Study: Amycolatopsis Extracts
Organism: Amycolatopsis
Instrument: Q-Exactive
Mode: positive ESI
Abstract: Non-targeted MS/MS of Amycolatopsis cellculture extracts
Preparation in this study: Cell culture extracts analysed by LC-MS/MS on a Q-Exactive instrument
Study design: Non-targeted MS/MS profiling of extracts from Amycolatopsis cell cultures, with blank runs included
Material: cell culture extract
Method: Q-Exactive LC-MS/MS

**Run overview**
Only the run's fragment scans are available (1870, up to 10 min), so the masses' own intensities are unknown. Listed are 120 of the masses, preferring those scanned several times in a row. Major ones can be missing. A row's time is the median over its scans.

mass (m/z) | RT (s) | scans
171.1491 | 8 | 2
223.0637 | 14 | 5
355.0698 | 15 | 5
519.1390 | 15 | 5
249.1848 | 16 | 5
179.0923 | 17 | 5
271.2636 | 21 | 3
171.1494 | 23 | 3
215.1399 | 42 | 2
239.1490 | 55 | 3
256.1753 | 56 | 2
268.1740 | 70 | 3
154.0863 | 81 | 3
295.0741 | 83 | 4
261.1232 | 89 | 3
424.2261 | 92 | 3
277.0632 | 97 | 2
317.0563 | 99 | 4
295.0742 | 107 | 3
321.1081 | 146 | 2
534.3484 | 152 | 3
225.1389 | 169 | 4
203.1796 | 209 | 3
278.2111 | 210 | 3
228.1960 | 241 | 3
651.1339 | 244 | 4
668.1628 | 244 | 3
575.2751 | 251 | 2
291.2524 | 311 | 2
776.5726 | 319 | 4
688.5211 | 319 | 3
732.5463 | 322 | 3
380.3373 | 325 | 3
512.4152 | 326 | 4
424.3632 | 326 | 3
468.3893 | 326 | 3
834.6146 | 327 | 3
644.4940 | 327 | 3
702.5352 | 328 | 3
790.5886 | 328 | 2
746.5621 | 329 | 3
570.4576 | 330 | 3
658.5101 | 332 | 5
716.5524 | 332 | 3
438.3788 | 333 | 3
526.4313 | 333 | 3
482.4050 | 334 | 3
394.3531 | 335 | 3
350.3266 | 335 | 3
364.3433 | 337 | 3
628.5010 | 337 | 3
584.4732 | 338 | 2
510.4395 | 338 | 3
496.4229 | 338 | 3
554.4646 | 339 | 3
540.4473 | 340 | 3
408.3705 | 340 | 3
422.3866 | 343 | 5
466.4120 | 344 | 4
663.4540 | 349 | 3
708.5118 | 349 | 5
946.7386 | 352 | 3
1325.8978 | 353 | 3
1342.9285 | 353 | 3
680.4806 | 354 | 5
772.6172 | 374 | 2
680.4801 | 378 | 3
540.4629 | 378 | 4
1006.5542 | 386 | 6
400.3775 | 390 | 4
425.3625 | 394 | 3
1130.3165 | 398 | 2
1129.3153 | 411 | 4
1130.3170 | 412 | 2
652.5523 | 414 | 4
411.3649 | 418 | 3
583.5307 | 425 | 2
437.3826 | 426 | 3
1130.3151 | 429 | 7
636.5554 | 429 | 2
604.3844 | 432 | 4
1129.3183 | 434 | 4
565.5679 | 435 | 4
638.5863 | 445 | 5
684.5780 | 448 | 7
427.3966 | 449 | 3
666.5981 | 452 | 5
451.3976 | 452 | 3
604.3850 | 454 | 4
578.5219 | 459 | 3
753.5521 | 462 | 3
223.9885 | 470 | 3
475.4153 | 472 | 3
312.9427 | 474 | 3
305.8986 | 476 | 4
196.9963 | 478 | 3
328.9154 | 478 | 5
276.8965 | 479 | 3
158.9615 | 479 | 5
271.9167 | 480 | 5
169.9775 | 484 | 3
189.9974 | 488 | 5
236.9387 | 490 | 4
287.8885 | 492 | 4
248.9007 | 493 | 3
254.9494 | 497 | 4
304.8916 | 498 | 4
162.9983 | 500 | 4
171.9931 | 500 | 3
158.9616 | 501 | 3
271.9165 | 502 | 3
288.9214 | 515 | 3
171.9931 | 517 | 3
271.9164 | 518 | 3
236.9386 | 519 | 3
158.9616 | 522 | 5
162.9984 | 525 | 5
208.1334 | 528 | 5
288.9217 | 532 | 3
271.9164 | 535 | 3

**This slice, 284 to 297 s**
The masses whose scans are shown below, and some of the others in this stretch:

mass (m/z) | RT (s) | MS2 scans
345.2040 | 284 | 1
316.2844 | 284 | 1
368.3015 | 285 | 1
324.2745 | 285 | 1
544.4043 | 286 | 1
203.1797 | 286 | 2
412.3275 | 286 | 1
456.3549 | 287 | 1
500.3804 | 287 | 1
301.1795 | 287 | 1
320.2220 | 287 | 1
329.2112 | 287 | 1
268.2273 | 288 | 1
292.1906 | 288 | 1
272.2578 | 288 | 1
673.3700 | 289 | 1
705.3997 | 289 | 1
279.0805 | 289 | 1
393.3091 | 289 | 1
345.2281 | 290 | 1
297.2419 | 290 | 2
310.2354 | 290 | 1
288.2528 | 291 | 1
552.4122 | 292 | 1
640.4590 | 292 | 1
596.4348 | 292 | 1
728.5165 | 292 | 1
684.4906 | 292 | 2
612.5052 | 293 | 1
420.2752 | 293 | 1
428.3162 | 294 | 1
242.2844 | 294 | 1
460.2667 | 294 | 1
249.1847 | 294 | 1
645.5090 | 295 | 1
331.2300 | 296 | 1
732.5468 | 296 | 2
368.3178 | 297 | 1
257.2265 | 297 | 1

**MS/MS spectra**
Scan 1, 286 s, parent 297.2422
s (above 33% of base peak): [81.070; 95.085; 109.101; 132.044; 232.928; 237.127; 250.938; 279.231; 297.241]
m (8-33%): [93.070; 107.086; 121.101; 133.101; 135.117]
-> The ion is C18H33O3+.
Annotated peaks:
- 297.241 precursor
- 279.231 C18H31O2+ loss of H2O
- 135.117 C10H15+ loss of C8H18O3
- 133.101 C10H13+
- 121.101 C9H13+ loss of C9H20O3
- 109.101 C8H13+ loss of C10H20O3
- 107.086 C8H11+ loss of C10H22O3
- 95.085 C7H11+
- 93.070 C7H9+
- 81.070 C6H9+

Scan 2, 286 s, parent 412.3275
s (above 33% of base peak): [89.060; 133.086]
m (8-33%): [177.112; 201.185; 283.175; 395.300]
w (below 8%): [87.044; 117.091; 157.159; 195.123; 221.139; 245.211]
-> Ion C20H46NO7+, likely [M+NH4]+ of C20H42O7; structure open. Likely class: Organooxygen compounds.
Ranked candidates for C20H42O7 [M+NH4]+:
- 0.38 CCCCCCCCOCCOCCOCCOCCOCCOCCO
- 0.04 CCCCC(CC)COCCOCCOCCOCCOCCOCCO
- 0.58 not listed
Annotated peaks:
- 395.300 C20H43O7+ loss of NH3
- 283.175 C12H27O7+ loss of C8H19N
- 201.185 C12H25O2+
- 177.112 C8H17O4+
- 133.086 C6H13O3+
- 89.060 C4H9O2+

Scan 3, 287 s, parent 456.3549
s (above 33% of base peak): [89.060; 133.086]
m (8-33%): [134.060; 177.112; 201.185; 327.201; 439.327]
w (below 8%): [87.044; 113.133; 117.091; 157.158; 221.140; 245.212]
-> Ion C22H50NO8+, likely [M+NH4]+ of C22H46O8; structure open.
Ranked candidates for C22H46O8 [M+NH4]+:
- 0.50 CCCCCCCCOCCOCCOCCOCCOCCOCCOCCO
- 0.07 CCCCC(CC)COCCOCCOCCOCCOCCOCCOCCO
- 0.43 not listed
Annotated peaks:
- 439.327 C22H47O8+ loss of NH3
- 327.201 C14H31O8+ loss of C8H19N
- 245.212 C14H29O3+
- 201.185 C12H25O2+
- 177.112 C8H17O4+
- 133.086 C6H13O3+
- 117.091 C6H13O2+
- 89.060 C4H9O2+

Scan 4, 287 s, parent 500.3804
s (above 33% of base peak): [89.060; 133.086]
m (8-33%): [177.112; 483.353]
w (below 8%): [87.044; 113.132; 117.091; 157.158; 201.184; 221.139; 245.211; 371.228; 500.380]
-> Ion C24H54NO9+, likely [M+NH4]+ of C24H50O9; structure open. Likely class: Organooxygen compounds.
Ranked candidates for C24H50O9 [M+NH4]+:
- 0.47 CCCCCCCCOCCOCCOCCOCCOCCOCCOCCOCCO
- 0.05 CCCCC(CC)COCCOCCOCCOCCOCCOCCOCCOCCO
- 0.48 not listed
Annotated peaks:
- 500.380 precursor
- 483.353 C24H51O9+ loss of NH3
- 371.228 C16H35O9+ loss of C8H19N
- 177.112 C8H17O4+
- 133.086 C6H13O3+
- 89.060 C4H9O2+

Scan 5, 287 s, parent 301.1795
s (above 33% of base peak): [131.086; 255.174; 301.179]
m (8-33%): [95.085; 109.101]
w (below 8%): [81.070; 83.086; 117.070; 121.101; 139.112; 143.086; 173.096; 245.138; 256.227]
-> The ion is C19H25O3+. Likely class: Prenol lipids.
Annotated peaks:
- 301.179 precursor
- 255.174 C18H23O+ loss of CH2O2
- 173.096 C12H13O+ loss of C7H12O2
- 143.086 C11H11+ loss of C8H14O3
- 139.112 C9H15O+ loss of C10H10O2
- 131.086 C10H11+ loss of C9H14O3
- 121.101 C9H13+ loss of C10H12O3
- 117.070 C9H9+ loss of C10H16O3
- 109.101 C8H13+ loss of C11H12O3
- 95.085 C7H11+
- 83.086 C6H11+
- 81.070 C6H9+

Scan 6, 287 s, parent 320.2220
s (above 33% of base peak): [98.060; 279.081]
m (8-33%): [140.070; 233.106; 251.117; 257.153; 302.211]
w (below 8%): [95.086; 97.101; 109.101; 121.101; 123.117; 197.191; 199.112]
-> Ion C19H30NO3+, likely [M+H]+ of C19H29NO3; structure open.

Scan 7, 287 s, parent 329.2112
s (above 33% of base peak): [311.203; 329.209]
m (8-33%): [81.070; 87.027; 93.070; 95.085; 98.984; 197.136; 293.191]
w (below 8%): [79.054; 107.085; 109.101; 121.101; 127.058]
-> Neutral losses: 2 H2O to 293.191. Low-mass fragments fit 121.101 C9H13+, 109.101 C8H13+, 107.085 C8H11+, 95.085 C7H11+, 93.070 C7H9+, 81.070 C6H9+, 79.054 C6H7+.

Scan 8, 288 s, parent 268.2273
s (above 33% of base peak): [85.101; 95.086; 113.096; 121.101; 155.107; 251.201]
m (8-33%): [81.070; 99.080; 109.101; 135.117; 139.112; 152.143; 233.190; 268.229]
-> The ion is C16H30NO2+.
Annotated peaks:
- 268.229 precursor
- 251.201 C16H27O2+ loss of NH3
- 233.190 C16H25O+ loss of H2O + NH3
- 155.107 C9H15O2+ loss of C7H15N
- 152.143 C10H18N+ loss of C6H12O2
- 139.112 C9H15O+ loss of C7H15NO
- 135.117 C10H15+ loss of C6H15NO2
- 121.101 C9H13+ loss of C7H17NO2
- 113.096 C7H13O+ loss of C9H17NO
- 109.101 C8H13+ loss of C8H17NO2
- 99.080 C6H11O+ loss of C10H19NO
- 95.086 C7H11+ loss of C9H19NO2
- 85.101 C6H13+ loss of C10H17NO2
- 81.070 C6H9+ loss of C10H21NO2

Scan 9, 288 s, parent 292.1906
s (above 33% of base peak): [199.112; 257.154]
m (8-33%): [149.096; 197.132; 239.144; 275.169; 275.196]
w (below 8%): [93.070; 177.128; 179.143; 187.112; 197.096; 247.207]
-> Ion C17H26NO3+, likely [M+NH4]+ of C17H22O3; structure open.
Annotated peaks:
- 257.154 C17H21O2+ loss of H2O + NH3
- 239.144 C17H19O+ loss of 2 H2O + NH3
- 199.112 C14H15O+
- 197.132 C15H17+
- 179.143 C12H19O+ loss of C5H7NO2
- 149.096 C10H13O+ loss of C7H13NO2

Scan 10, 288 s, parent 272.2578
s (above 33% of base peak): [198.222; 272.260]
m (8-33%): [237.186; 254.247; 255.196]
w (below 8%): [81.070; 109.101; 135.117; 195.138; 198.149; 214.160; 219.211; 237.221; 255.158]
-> The ion is C16H34NO2+. Possibly formed in the source.
Annotated peaks:
- 272.260 precursor
- 254.247 C16H32NO+ loss of H2O
- 237.221 C16H29O+ loss of H2O + NH3
- 219.211 C16H27+ loss of 2 H2O + NH3
- 198.222 C13H28N+ loss of C3H6O2
- 135.117 C10H15+
- 109.101 C8H13+
- 81.070 C6H9+

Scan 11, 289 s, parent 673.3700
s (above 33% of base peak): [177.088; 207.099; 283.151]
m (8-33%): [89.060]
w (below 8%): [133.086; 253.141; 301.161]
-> Tentative formulas, best first: C39H54NaO8+, score 0.09. Low-mass fragments fit 89.060 C4H9O2+.

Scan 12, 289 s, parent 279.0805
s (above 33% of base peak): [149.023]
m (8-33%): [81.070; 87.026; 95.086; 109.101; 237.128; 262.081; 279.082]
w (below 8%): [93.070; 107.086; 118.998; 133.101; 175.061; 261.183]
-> Best ion formula, uncertain: C16H16NaOS+. This ion alone may not settle the call. Some main peaks are unassigned, so the spectrum may be mixed.

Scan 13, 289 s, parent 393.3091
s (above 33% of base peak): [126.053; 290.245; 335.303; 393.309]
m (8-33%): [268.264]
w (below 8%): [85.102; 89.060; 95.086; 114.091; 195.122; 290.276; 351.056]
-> Likely Myristamidopropyl betaine, CCCCCCCCCCCCCC(=O)NCCC[N+](C)(C)CC(=O)[O-] or a close isomer (C21H42N2O3, [M+Na]+). Likely class: Carboxylic acids and derivatives.
Annotated peaks:
- 393.309 precursor
- 335.303 C19H40N2NaO+ loss of C2H2O2
- 290.245 C17H33NNaO+ loss of C4H9NO2
- 268.264 C17H34NO+ loss of C4H8NNaO2
- 126.053 C4H9NNaO2+

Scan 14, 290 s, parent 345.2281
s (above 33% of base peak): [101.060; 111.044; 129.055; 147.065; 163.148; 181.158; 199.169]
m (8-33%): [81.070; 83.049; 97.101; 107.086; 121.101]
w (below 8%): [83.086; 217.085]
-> Ion C18H33O6+, likely [M+H]+ of C18H32O6; structure open.
Ranked candidates for C18H32O6 [M+H]+:
- 0.12 O=C(O)CCCCCCCCCCCOC(=O)CCCCC(=O)O (in silico)
- 0.88 not listed
Annotated peaks:
- 199.169 C12H23O2+ loss of C6H10O4
- 181.158 C12H21O+ loss of C6H12O5
- 163.148 C12H19+ loss of C6H14O6
- 147.065 C6H11O4+ loss of C12H22O2
- 129.055 C6H9O3+
- 121.101 C9H13+
- 111.044 C6H7O2+
- 107.086 C8H11+
- 101.060 C5H9O2+
- 97.101 C7H13+
- 83.086 C6H11+
- 83.049 C5H7O+
- 81.070 C6H9+

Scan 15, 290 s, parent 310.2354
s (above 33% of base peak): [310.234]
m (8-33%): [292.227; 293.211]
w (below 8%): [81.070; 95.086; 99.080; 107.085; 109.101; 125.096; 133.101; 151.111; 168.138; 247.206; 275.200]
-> Low-mass fragments fit 133.101 C10H13+, 109.101 C8H13+, 107.085 C8H11+, 95.086 C7H11+, 81.070 C6H9+.

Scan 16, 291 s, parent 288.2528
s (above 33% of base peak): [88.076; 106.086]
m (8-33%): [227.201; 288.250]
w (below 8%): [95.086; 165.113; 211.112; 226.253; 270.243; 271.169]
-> Lauryl diethanolamide, CCCCCCCCCCCC(=O)N(CCO)CCO or a close isomer (C16H33NO3, [M+H]+).
Ranked candidates for C16H33NO3 [M+H]+:
- 0.16 Lauryl diethanolamide, CCCCCCCCCCCC(=O)N(CCO)CCO
- 0.84 not listed
Annotated peaks:
- 270.243 C16H32NO2+ loss of H2O
- 227.201 C14H27O2+ loss of C2H7NO
- 226.253 C15H32N+ loss of CH2O3
- 106.086 C4H12NO2+ loss of C12H22O
- 88.076 C4H10NO+

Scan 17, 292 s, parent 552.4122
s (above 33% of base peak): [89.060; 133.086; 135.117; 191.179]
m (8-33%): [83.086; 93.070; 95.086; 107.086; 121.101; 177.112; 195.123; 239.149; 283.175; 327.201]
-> Best ion formula, uncertain: C28H58NO9+.
Annotated peaks:
- 327.201 C14H31O8+
- 283.175 C12H27O7+
- 239.149 C10H23O6+
- 195.123 C8H19O5+
- 191.179 C14H23+
- 177.112 C8H17O4+
- 135.117 C10H15+
- 133.086 C6H13O3+
- 121.101 C9H13+
- 107.086 C8H11+
- 95.086 C7H11+
- 93.070 C7H9+
- 89.060 C4H9O2+
- 83.086 C6H11+

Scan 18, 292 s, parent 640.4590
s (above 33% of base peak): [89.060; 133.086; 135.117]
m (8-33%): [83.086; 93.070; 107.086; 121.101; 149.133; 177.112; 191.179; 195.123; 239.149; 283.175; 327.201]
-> Low-mass fragments fit 149.133 C11H17+, 135.117 C10H15+, 121.101 C9H13+, 107.086 C8H11+, 93.070 C7H9+, 89.060 C4H9O2+, 83.086 C6H11+.

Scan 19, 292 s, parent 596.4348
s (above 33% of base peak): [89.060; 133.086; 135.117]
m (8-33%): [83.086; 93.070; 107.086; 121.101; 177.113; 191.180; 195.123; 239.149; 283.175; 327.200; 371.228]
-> Best ion formula, uncertain: C30H62NO10+.
Annotated peaks:
- 371.228 C16H35O9+
- 327.200 C14H31O8+
- 283.175 C12H27O7+
- 239.149 C10H23O6+
- 195.123 C8H19O5+
- 191.180 C14H23+
- 177.113 C8H17O4+
- 135.117 C10H15+
- 133.086 C6H13O3+
- 121.101 C9H13+
- 107.086 C8H11+
- 93.070 C7H9+
- 89.060 C4H9O2+
- 83.086 C6H11+

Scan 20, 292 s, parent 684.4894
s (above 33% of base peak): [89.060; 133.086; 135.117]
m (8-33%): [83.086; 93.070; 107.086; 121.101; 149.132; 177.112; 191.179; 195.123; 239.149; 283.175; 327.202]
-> Best ion formula, uncertain: C34H70NO12+.
Ranked candidates for C34H66O12 [M+NH4]+:
- 0.38 CC(C)CC(C)(C#CC(C)(CC(C)C)OCCOCCOCCOCCOCCO)OCCOCCOCCOCCOCCO
- 0.62 not listed
Annotated peaks:
- 327.202 C14H31O8+
- 283.175 C12H27O7+
- 239.149 C10H23O6+
- 195.123 C8H19O5+
- 191.179 C14H23+
- 177.112 C8H17O4+
- 149.132 C11H17+
- 135.117 C10H15+
- 133.086 C6H13O3+
- 121.101 C9H13+
- 107.086 C8H11+
- 93.070 C7H9+
- 89.060 C4H9O2+
- 83.086 C6H11+

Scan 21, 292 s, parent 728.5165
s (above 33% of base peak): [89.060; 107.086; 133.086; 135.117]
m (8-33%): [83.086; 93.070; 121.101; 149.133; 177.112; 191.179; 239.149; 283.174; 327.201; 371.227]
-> Best ion formula, uncertain: C36H74NO13+. This ion alone may not settle the call.
Annotated peaks:
- 371.227 C16H35O9+
- 327.201 C14H31O8+
- 283.174 C12H27O7+
- 239.149 C10H23O6+
- 191.179 C14H23+
- 177.112 C8H17O4+
- 149.133 C11H17+
- 135.117 C10H15+
- 133.086 C6H13O3+
- 121.101 C9H13+
- 107.086 C8H11+
- 93.070 C7H9+
- 89.060 C4H9O2+
- 83.086 C6H11+

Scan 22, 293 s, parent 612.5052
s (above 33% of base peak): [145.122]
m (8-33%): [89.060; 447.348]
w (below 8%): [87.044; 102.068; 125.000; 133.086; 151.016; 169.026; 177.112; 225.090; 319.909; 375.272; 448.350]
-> Ion C32H70NO9+, likely [M+NH4]+ of C32H66O9; structure open.
Ranked candidates for C32H66O9 [M+NH4]+:
- 0.44 CCCCCCCCCCCCOCCOCCOCCOCCOCCOCCOCCOCCOCCCC
- 0.08 CCCCCCCCCCCCCCCCOCCOCCOCCOCCOCCOCCOCCOCCO
- 0.48 not listed
Annotated peaks:
- 145.122 C8H17O2+
- 87.044 C4H7O2+

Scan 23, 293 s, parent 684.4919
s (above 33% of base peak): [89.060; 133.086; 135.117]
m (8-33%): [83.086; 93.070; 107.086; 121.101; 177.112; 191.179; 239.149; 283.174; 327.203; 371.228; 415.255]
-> Best ion formula, uncertain: C34H70NO12+.
Ranked candidates for C34H66O12 [M+NH4]+:
- 0.38 CC(C)CC(C)(C#CC(C)(CC(C)C)OCCOCCOCCOCCOCCO)OCCOCCOCCOCCOCCO
- 0.62 not listed
Annotated peaks:
- 415.255 C18H39O10+
- 371.228 C16H35O9+
- 327.203 C14H31O8+
- 283.174 C12H27O7+
- 239.149 C10H23O6+
- 191.179 C14H23+
- 177.112 C8H17O4+
- 135.117 C10H15+
- 133.086 C6H13O3+
- 121.101 C9H13+
- 107.086 C8H11+
- 93.070 C7H9+
- 89.060 C4H9O2+
- 83.086 C6H11+

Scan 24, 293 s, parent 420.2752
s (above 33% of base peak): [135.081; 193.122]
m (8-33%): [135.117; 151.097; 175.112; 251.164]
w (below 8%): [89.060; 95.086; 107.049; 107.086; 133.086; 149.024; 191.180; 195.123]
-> [M+NH4]+ of C24H34O5; a weak lead is CC(O)COc1ccc(C(C)(C)c2ccc(OCC(C)OCC(C)O)cc2)cc1 or something close to it. Likely class: Benzene and substituted derivatives.
Ranked candidates for C24H34O5 [M+NH4]+:
- 0.42 CC(O)COc1ccc(C(C)(C)c2ccc(OCC(C)OCC(C)O)cc2)cc1
- 0.58 not listed
Annotated peaks:
- 251.164 C15H23O3+ loss of C9H15NO2
- 195.123 C8H19O5+
- 193.122 C12H17O2+
- 191.180 C14H23+
- 175.112 C12H15O+
- 151.097 C6H15O4+
- 149.024 C8H5O3+
- 135.117 C10H15+
- 135.081 C9H11O+
- 107.086 C8H11+
- 107.049 C7H7O+
- 95.086 C7H11+

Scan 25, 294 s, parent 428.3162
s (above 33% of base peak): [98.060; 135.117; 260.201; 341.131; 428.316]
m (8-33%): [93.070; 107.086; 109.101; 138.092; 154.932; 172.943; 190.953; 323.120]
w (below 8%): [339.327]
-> The ion is C27H42NO3+.
Annotated peaks:
- 428.316 precursor
- 260.201 C17H26NO+ loss of C10H16O2
- 138.092 C8H12NO+
- 135.117 C10H15+
- 109.101 C8H13+
- 107.086 C8H11+
- 98.060 C5H8NO+
- 93.070 C7H9+

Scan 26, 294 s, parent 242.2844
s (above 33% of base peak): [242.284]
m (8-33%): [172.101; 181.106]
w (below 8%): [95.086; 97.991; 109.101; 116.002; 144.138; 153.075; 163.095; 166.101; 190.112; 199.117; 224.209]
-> The ion is C16H36N+.

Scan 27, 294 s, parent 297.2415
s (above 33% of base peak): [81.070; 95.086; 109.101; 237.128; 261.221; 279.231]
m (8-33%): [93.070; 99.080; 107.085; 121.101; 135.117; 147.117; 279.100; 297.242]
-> The ion is C18H33O3+.
Annotated peaks:
- 297.242 precursor
- 279.231 C18H31O2+ loss of H2O
- 261.221 C18H29O+ loss of 2 H2O
- 147.117 C11H15+
- 135.117 C10H15+ loss of C8H18O3
- 121.101 C9H13+ loss of C9H20O3
- 109.101 C8H13+ loss of C10H20O3
- 107.085 C8H11+ loss of C10H22O3
- 99.080 C6H11O+ loss of C12H22O2
- 95.086 C7H11+
- 93.070 C7H9+
- 81.070 C6H9+

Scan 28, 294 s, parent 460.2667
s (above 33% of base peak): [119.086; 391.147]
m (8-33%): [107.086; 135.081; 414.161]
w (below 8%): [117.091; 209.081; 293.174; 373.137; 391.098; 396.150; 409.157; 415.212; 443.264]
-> Low-mass fragments fit 119.086 C9H11+, 107.086 C8H11+.

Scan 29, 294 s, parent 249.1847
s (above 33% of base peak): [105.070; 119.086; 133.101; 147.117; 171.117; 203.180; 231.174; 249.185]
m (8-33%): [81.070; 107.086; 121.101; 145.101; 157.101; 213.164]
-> The ion is C16H25O2+.
Annotated peaks:
- 249.185 precursor
- 231.174 C16H23O+ loss of H2O
- 213.164 C16H21+ loss of 2 H2O
- 203.180 C15H23+ loss of CH2O2
- 171.117 C13H15+
- 147.117 C11H15+ loss of C5H10O2
- 145.101 C11H13+ loss of C5H12O2
- 133.101 C10H13+ loss of C6H12O2
- 121.101 C9H13+ loss of C7H12O2
- 119.086 C9H11+ loss of C7H14O2
- 107.086 C8H11+ loss of C8H14O2
- 105.070 C8H9+ loss of C8H16O2
- 81.070 C6H9+ loss of C10H16O2

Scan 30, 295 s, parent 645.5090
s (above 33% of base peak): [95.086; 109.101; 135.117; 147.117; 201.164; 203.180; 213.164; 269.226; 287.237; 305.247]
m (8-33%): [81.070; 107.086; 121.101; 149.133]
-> The ion is C40H69O6+.
Annotated peaks:
- 305.247 C20H33O2+
- 287.237 C20H31O+
- 269.226 C20H29+
- 213.164 C16H21+
- 203.180 C15H23+
- 201.164 C15H21+
- 149.133 C11H17+
- 147.117 C11H15+
- 135.117 C10H15+
- 121.101 C9H13+
- 109.101 C8H13+
- 107.086 C8H11+
- 95.086 C7H11+
- 81.070 C6H9+

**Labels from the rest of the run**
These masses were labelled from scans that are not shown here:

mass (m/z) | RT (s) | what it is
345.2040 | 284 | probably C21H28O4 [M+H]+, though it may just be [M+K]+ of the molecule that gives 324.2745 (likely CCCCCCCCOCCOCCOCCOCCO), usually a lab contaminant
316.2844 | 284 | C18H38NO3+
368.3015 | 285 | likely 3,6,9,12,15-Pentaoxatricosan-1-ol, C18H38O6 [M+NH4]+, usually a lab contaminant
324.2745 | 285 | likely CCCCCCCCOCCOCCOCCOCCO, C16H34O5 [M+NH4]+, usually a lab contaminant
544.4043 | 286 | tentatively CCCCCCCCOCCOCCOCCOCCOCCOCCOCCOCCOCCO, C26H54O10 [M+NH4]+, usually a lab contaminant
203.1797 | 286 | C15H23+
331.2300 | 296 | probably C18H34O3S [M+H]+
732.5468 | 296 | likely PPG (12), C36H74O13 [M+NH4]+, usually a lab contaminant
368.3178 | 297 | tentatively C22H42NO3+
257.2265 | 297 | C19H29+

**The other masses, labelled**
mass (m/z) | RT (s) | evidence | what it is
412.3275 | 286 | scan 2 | probably C20H42O7 [M+NH4]+, in a PEG-type series, so probably a contaminant
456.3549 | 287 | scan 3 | probably C22H46O8 [M+NH4]+, in a PEG-type series, so probably a contaminant
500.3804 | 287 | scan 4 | probably C24H50O9 [M+NH4]+, in a PEG-type series, so probably a contaminant
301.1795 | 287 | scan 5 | C19H25O3+
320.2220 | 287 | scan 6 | probably C19H29NO3 [M+H]+
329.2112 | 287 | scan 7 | unknown
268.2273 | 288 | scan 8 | C16H30NO2+
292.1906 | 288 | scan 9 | probably C17H22O3 [M+NH4]+
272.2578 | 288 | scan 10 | C16H34NO2+
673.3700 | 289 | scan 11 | unknown
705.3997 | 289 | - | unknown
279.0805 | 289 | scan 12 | tentatively C16H16NaOS+ (the spectrum may be mixed)
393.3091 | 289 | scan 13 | likely Myristamidopropyl betaine or an isomer, C21H42N2O3 [M+Na]+, usually a lab contaminant
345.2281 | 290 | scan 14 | probably C18H32O6 [M+H]+
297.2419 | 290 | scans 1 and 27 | C18H33O3+
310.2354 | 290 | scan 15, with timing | probably [M+Na]+ of the molecule that gives 288.2528 (Lauryl diethanolamide or an isomer), usually a lab contaminant
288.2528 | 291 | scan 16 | Lauryl diethanolamide or an isomer, C16H33NO3 [M+H]+, usually a lab contaminant
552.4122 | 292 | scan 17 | tentatively C28H58NO9+
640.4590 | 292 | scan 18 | unknown
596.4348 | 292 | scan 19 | tentatively C30H62NO10+
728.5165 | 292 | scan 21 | tentatively C36H74NO13+
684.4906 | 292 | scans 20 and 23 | tentatively C34H70NO12+
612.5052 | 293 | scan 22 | probably C32H66O9 [M+NH4]+
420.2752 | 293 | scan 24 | tentatively CC(O)COc1ccc(C(C)(C)c2ccc(OCC(C)OCC(C)O)cc2)cc1 or an isomer, C24H34O5 [M+NH4]+, usually a lab contaminant
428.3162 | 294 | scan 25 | C27H42NO3+
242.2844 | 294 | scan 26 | probably C16H36N+
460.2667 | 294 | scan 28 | unknown
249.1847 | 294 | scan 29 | C16H25O2+
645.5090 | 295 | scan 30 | C40H69O6+

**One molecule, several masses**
- At 291 s, 2 masses probably come from one molecule, Lauryl diethanolamide or an isomer (C16H33NO3), usually a lab contaminant: 288.2528 [M+H]+ and 310.2354 [M+Na]+.